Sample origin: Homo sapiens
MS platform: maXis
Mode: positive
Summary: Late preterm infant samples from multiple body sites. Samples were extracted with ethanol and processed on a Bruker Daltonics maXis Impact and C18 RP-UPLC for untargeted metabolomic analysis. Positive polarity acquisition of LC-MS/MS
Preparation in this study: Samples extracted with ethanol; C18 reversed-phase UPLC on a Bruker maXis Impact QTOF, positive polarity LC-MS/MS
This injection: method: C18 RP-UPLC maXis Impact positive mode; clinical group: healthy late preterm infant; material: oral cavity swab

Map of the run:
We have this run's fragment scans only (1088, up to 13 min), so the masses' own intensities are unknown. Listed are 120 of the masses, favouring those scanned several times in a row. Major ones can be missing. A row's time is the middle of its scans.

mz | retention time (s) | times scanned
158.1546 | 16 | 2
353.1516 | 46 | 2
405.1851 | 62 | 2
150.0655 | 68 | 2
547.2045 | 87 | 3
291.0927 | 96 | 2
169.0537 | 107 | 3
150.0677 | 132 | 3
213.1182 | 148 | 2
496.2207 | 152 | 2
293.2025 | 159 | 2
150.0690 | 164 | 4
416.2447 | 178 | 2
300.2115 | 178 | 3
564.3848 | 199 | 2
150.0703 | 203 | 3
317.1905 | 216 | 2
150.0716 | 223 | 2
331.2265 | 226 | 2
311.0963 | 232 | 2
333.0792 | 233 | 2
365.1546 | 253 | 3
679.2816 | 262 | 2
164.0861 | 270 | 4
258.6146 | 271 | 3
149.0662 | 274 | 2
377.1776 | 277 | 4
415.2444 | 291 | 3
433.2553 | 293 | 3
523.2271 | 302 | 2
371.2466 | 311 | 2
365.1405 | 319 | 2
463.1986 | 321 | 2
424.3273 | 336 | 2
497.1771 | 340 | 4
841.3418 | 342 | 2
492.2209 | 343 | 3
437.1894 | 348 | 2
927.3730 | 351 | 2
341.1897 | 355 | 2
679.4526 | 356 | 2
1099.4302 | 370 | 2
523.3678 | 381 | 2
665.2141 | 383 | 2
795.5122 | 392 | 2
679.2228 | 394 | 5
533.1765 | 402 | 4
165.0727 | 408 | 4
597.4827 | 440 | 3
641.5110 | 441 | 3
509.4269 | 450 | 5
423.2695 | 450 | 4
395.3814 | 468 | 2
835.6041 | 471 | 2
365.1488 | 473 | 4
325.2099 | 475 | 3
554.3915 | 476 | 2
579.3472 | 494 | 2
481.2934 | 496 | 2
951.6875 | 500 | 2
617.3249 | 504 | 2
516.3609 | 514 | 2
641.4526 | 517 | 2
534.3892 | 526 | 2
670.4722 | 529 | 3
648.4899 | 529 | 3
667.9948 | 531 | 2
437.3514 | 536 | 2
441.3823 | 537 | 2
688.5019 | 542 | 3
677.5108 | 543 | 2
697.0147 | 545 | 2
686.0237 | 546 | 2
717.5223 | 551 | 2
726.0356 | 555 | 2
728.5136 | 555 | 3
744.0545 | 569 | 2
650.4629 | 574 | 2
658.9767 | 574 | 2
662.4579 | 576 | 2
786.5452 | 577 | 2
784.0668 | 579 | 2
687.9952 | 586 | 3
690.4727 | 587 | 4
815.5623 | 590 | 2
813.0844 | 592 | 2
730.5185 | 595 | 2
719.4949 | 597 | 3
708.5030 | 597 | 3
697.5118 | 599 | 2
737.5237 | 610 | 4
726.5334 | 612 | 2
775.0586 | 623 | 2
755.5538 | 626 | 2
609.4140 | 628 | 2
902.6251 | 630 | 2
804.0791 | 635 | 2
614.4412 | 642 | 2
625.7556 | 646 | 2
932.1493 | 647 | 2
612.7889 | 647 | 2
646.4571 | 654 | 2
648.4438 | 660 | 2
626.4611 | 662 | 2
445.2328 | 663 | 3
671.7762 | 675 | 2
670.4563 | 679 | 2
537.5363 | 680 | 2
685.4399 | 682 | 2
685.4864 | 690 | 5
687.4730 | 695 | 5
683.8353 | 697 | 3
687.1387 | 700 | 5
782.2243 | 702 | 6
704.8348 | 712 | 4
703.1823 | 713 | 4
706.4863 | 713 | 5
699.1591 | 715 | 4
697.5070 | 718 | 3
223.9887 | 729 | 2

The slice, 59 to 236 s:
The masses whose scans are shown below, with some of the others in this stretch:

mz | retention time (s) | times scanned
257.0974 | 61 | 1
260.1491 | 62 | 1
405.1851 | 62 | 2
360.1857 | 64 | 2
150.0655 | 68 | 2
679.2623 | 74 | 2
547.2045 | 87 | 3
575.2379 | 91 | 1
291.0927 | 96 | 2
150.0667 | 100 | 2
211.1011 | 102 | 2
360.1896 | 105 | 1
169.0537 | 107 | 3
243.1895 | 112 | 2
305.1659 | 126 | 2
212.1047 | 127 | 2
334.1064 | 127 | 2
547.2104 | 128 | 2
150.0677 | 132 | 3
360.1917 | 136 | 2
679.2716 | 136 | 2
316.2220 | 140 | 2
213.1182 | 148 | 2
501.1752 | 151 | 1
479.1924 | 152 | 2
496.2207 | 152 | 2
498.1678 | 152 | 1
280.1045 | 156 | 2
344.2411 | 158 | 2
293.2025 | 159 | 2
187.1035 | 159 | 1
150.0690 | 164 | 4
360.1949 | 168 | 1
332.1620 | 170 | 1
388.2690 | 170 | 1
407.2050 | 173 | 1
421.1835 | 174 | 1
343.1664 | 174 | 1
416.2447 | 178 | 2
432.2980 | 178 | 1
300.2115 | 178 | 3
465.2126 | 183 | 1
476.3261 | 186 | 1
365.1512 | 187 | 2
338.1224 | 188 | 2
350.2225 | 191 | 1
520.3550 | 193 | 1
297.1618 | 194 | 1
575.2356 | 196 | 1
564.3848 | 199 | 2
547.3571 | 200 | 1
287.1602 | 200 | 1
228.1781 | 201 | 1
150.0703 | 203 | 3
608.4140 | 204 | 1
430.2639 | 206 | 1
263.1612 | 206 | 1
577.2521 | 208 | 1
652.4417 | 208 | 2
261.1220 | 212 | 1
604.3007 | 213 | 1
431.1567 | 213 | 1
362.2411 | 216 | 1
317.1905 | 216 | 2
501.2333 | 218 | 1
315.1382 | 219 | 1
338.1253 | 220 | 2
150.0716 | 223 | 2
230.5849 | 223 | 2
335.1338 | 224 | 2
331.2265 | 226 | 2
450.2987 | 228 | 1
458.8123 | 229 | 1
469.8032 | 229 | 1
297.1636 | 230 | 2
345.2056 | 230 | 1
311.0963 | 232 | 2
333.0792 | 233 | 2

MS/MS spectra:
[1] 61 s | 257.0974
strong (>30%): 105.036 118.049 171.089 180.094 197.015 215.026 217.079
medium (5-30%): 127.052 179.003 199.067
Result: Reads as metal adduct ion.

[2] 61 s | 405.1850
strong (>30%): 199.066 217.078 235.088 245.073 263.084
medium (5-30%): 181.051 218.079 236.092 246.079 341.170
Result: Candidate ion formulas, none certain: C21H29N2O4S+ 0.56. If right, neutral C21H28N2O4S, [M+H]+. Assuming C21H29N2O4S+: peaks explained: 263.084 C13H15N2O2S+, 235.088 C12H15N2OS+.

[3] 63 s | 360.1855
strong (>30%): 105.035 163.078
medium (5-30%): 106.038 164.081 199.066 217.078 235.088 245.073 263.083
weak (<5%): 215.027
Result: Ion formula probably C20H26NO5+. A better scan would help confirm this. Some main peaks are unassigned, so the spectrum may be mixed.

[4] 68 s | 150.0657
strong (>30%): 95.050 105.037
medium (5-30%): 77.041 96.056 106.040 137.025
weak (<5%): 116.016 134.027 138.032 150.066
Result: Assigned ions: 95.050 C6H7O+, 77.041 C6H5+. Likely formula C7H7N3O ([M+H]+, ion C7H8N3O+). Some main peaks are unassigned, so the spectrum may be mixed.

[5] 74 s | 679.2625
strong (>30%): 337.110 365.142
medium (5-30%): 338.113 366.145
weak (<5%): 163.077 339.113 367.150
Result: Candidate ion formulas, none certain: C33H43O15+ 0.36.

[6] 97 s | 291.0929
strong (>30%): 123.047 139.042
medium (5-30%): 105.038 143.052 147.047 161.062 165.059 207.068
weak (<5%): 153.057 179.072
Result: Candidate ion formulas, none certain: C13H15N4O2S+ 0.08.

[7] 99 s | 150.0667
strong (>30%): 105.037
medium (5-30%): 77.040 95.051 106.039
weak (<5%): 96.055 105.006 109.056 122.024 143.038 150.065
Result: Ion formula probably C7H8N3O+. A better scan would help confirm this. Some main peaks are unassigned, so the spectrum may be mixed.

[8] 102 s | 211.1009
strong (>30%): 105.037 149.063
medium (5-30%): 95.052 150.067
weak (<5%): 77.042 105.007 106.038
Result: Candidate ion formulas, none certain: C8H19O4S+ 0.09.

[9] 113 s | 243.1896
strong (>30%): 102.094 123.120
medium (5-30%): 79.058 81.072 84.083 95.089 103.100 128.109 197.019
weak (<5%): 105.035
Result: Low-mass fragments fit 84.083 C5H10N+, 81.072 C6H9+.

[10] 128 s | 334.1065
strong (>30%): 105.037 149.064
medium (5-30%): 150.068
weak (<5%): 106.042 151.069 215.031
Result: Ion formula probably C14H21ClNO6+. Some main peaks are unassigned, so the spectrum may be mixed.

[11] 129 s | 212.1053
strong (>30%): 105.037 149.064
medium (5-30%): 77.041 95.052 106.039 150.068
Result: Candidate ion formulas, none certain: C6H18N3O3S+ 0.13.

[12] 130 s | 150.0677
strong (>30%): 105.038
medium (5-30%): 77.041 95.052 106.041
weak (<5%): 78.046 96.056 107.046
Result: Ion formula probably C7H8N3O+. A better scan would help confirm this. Some main peaks are unassigned, so the spectrum may be mixed.

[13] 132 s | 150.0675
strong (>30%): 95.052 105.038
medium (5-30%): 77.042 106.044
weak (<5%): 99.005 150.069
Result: Likely formula C7H7N3O ([M+H]+, ion C7H8N3O+). Some main peaks are unassigned, so the spectrum may be mixed.

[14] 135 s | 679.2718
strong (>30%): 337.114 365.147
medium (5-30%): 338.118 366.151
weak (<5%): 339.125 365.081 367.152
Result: Candidate ion formulas, none certain: C37H43O12+ 0.08.

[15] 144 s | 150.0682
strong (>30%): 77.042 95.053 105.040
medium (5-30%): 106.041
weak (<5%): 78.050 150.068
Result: Ion formula probably C7H8N3O+. A better scan would help confirm this. Some main peaks are unassigned, so the spectrum may be mixed.

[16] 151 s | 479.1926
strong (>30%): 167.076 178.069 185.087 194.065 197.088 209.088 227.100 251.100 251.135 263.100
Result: Candidate ion formulas, none certain: C25H27N4O6+ 0.10.

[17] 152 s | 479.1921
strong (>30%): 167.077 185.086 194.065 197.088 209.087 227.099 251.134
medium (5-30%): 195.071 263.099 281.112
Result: Candidate ion formulas, none certain: C25H27N4O6+ 0.08.

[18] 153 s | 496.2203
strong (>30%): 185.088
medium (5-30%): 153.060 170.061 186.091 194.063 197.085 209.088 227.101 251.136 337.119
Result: Candidate ion formulas, none certain: C21H38NO10S+ 0.08.

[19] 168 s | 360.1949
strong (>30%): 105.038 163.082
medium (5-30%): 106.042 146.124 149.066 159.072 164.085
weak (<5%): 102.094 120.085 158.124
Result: Ion formula C16H30N3O4S+; adduct and structure open. A better scan would help confirm this. Some main peaks are unassigned, so the spectrum may be mixed.

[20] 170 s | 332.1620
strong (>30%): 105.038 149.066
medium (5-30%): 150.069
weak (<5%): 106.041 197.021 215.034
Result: Ion formula probably C16H27ClNO4+. A better scan would help confirm this. Some main peaks are unassigned, so the spectrum may be mixed.

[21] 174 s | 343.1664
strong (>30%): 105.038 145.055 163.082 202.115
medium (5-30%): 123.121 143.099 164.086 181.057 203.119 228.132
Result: Ion formula probably C19H23N2O4+. A better scan would help confirm this. Some main peaks are unassigned, so the spectrum may be mixed.

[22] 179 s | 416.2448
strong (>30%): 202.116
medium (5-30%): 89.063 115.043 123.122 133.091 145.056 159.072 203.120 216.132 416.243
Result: Ion formula probably C24H34NO5+. This spectrum alone may not be enough to confirm it. Some main peaks are unassigned, so the spectrum may be mixed.

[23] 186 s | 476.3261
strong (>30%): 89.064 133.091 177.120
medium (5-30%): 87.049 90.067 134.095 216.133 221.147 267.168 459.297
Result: Neutral losses: NH3 to 459.297. Ion formula probably C24H46NO8+. This spectrum alone may not be enough to confirm it. Some main peaks are unassigned, so the spectrum may be mixed.

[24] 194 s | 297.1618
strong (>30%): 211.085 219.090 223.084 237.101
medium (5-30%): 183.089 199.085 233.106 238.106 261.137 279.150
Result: Neutral losses: H2O to 279.150. Ion formula probably C18H21N2O2+. A better scan would help confirm this.

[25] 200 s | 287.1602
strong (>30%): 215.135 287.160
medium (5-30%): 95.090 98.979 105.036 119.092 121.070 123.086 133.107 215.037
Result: No annotation.

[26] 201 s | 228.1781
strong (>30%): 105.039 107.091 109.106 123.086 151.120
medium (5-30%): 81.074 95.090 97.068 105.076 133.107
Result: Not annotated.

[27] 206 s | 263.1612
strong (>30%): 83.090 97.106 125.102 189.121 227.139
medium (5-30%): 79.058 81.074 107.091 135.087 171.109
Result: Neutral losses: 2 H2O to 227.139. Ion formula probably C16H23O3+. This spectrum alone may not be enough to confirm it. Some main peaks are unassigned, so the spectrum may be mixed.

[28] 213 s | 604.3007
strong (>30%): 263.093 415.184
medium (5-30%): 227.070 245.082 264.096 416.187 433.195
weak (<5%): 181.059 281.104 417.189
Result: Candidate ion formulas, none certain: C28H46NO13+ 0.09.

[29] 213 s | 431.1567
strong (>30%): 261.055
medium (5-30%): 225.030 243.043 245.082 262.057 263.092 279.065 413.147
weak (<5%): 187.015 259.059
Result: Candidate ion formulas, none certain: C20H23N4O7+ 0.49.

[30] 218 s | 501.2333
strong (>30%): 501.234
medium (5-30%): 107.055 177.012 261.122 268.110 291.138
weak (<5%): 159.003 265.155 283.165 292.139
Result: Ion formula probably C26H38NaO6S+. This ion alone may not settle the call.

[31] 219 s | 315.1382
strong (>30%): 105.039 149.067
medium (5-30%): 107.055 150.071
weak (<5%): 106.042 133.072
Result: Candidate ion formulas, none certain: C14H23N2O4S+ 0.15.

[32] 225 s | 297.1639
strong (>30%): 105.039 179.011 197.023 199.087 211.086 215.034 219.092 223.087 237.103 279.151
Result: Neutral losses: H2O to 279.151. Fragments: 279.151 C18H19N2O+, 237.103 C15H13N2O+, 223.087 C14H11N2O+, 219.092 C15H11N2+, 211.086 C13H11N2O+, 199.087 C12H11N2O+. Likely formula C18H20N2O2 ([M+H]+, ion C18H21N2O2+).

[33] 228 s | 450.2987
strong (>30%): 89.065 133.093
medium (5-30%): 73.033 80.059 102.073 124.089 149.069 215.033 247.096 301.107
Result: Unknown.

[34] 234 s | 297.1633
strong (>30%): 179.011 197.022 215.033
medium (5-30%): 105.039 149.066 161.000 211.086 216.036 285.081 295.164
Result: Ion formula probably C18H21N2O2+. A better scan would help confirm this. Some main peaks are unassigned, so the spectrum may be mixed.

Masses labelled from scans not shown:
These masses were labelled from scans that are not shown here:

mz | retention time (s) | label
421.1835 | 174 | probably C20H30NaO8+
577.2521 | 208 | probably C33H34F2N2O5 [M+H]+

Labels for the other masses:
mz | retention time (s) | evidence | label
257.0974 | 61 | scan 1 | probably a metal adduct ion
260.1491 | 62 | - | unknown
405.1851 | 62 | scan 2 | unknown
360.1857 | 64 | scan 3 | tentatively C20H26NO5+ (the spectrum may be mixed)
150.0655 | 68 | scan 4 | probably C7H7N3O [M+H]+ (the spectrum may be mixed)
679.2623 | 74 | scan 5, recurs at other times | unknown (perhaps background, or a peak's tail)
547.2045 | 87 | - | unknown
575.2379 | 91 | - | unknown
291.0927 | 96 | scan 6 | unknown
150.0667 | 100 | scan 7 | tentatively C7H8N3O+ (the spectrum may be mixed)
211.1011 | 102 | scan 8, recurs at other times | unknown (perhaps background, or a peak's tail)
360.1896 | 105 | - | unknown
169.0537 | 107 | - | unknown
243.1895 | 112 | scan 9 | unknown
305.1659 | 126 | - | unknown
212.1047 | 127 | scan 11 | unknown
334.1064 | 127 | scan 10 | tentatively C14H21ClNO6+ (the spectrum may be mixed)
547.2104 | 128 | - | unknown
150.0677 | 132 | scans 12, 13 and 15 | probably C7H7N3O [M+H]+ (the spectrum may be mixed)
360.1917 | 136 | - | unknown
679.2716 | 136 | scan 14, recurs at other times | unknown (perhaps background, or a peak's tail)
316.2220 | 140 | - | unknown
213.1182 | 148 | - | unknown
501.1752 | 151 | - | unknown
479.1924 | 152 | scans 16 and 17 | unknown
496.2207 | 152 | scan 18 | unknown
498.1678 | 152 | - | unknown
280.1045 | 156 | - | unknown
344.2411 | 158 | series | probably a PEG-type polymer or detergent, one of a series with steps of C2H4O
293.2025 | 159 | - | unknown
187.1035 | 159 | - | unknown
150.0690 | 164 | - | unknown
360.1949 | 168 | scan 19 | probably C16H30N3O4S+ (the spectrum may be mixed)
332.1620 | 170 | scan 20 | tentatively C16H27ClNO4+ (the spectrum may be mixed)
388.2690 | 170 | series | probably a PEG-type polymer or detergent, one of a series with steps of C2H4O
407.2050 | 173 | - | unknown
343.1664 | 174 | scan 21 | tentatively C19H23N2O4+ (the spectrum may be mixed)
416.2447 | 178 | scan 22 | tentatively C24H34NO5+ (the spectrum may be mixed)
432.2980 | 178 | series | probably a PEG-type polymer or detergent, one of a series with steps of C2H4O
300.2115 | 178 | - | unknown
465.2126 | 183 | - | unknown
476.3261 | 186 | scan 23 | tentatively C24H46NO8+ (the spectrum may be mixed), in a PEG-type series, so probably a contaminant
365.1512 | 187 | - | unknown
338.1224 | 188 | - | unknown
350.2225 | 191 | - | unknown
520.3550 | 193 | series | probably a PEG-type polymer or detergent, one of a series with steps of C2H4O
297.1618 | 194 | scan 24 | tentatively C18H21N2O2+
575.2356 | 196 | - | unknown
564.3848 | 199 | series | probably a PEG-type polymer or detergent, one of a series with steps of C2H4O
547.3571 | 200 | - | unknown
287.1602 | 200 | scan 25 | unknown
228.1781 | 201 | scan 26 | unknown
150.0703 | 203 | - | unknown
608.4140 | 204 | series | probably a PEG-type polymer or detergent, one of a series with steps of C2H4O
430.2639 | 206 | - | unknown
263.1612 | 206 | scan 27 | tentatively C16H23O3+ (the spectrum may be mixed)
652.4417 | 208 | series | probably a PEG-type polymer or detergent, one of a series with steps of C2H4O
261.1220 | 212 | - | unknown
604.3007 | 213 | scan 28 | unknown
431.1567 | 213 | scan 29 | unknown
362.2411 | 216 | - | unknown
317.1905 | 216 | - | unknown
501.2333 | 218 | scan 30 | tentatively C26H38NaO6S+
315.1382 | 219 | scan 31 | unknown
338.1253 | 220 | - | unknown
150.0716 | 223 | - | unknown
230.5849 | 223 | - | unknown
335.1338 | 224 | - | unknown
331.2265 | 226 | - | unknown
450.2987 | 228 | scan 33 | unknown
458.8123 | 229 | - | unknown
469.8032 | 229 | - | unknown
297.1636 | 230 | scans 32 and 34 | probably C18H20N2O2 [M+H]+
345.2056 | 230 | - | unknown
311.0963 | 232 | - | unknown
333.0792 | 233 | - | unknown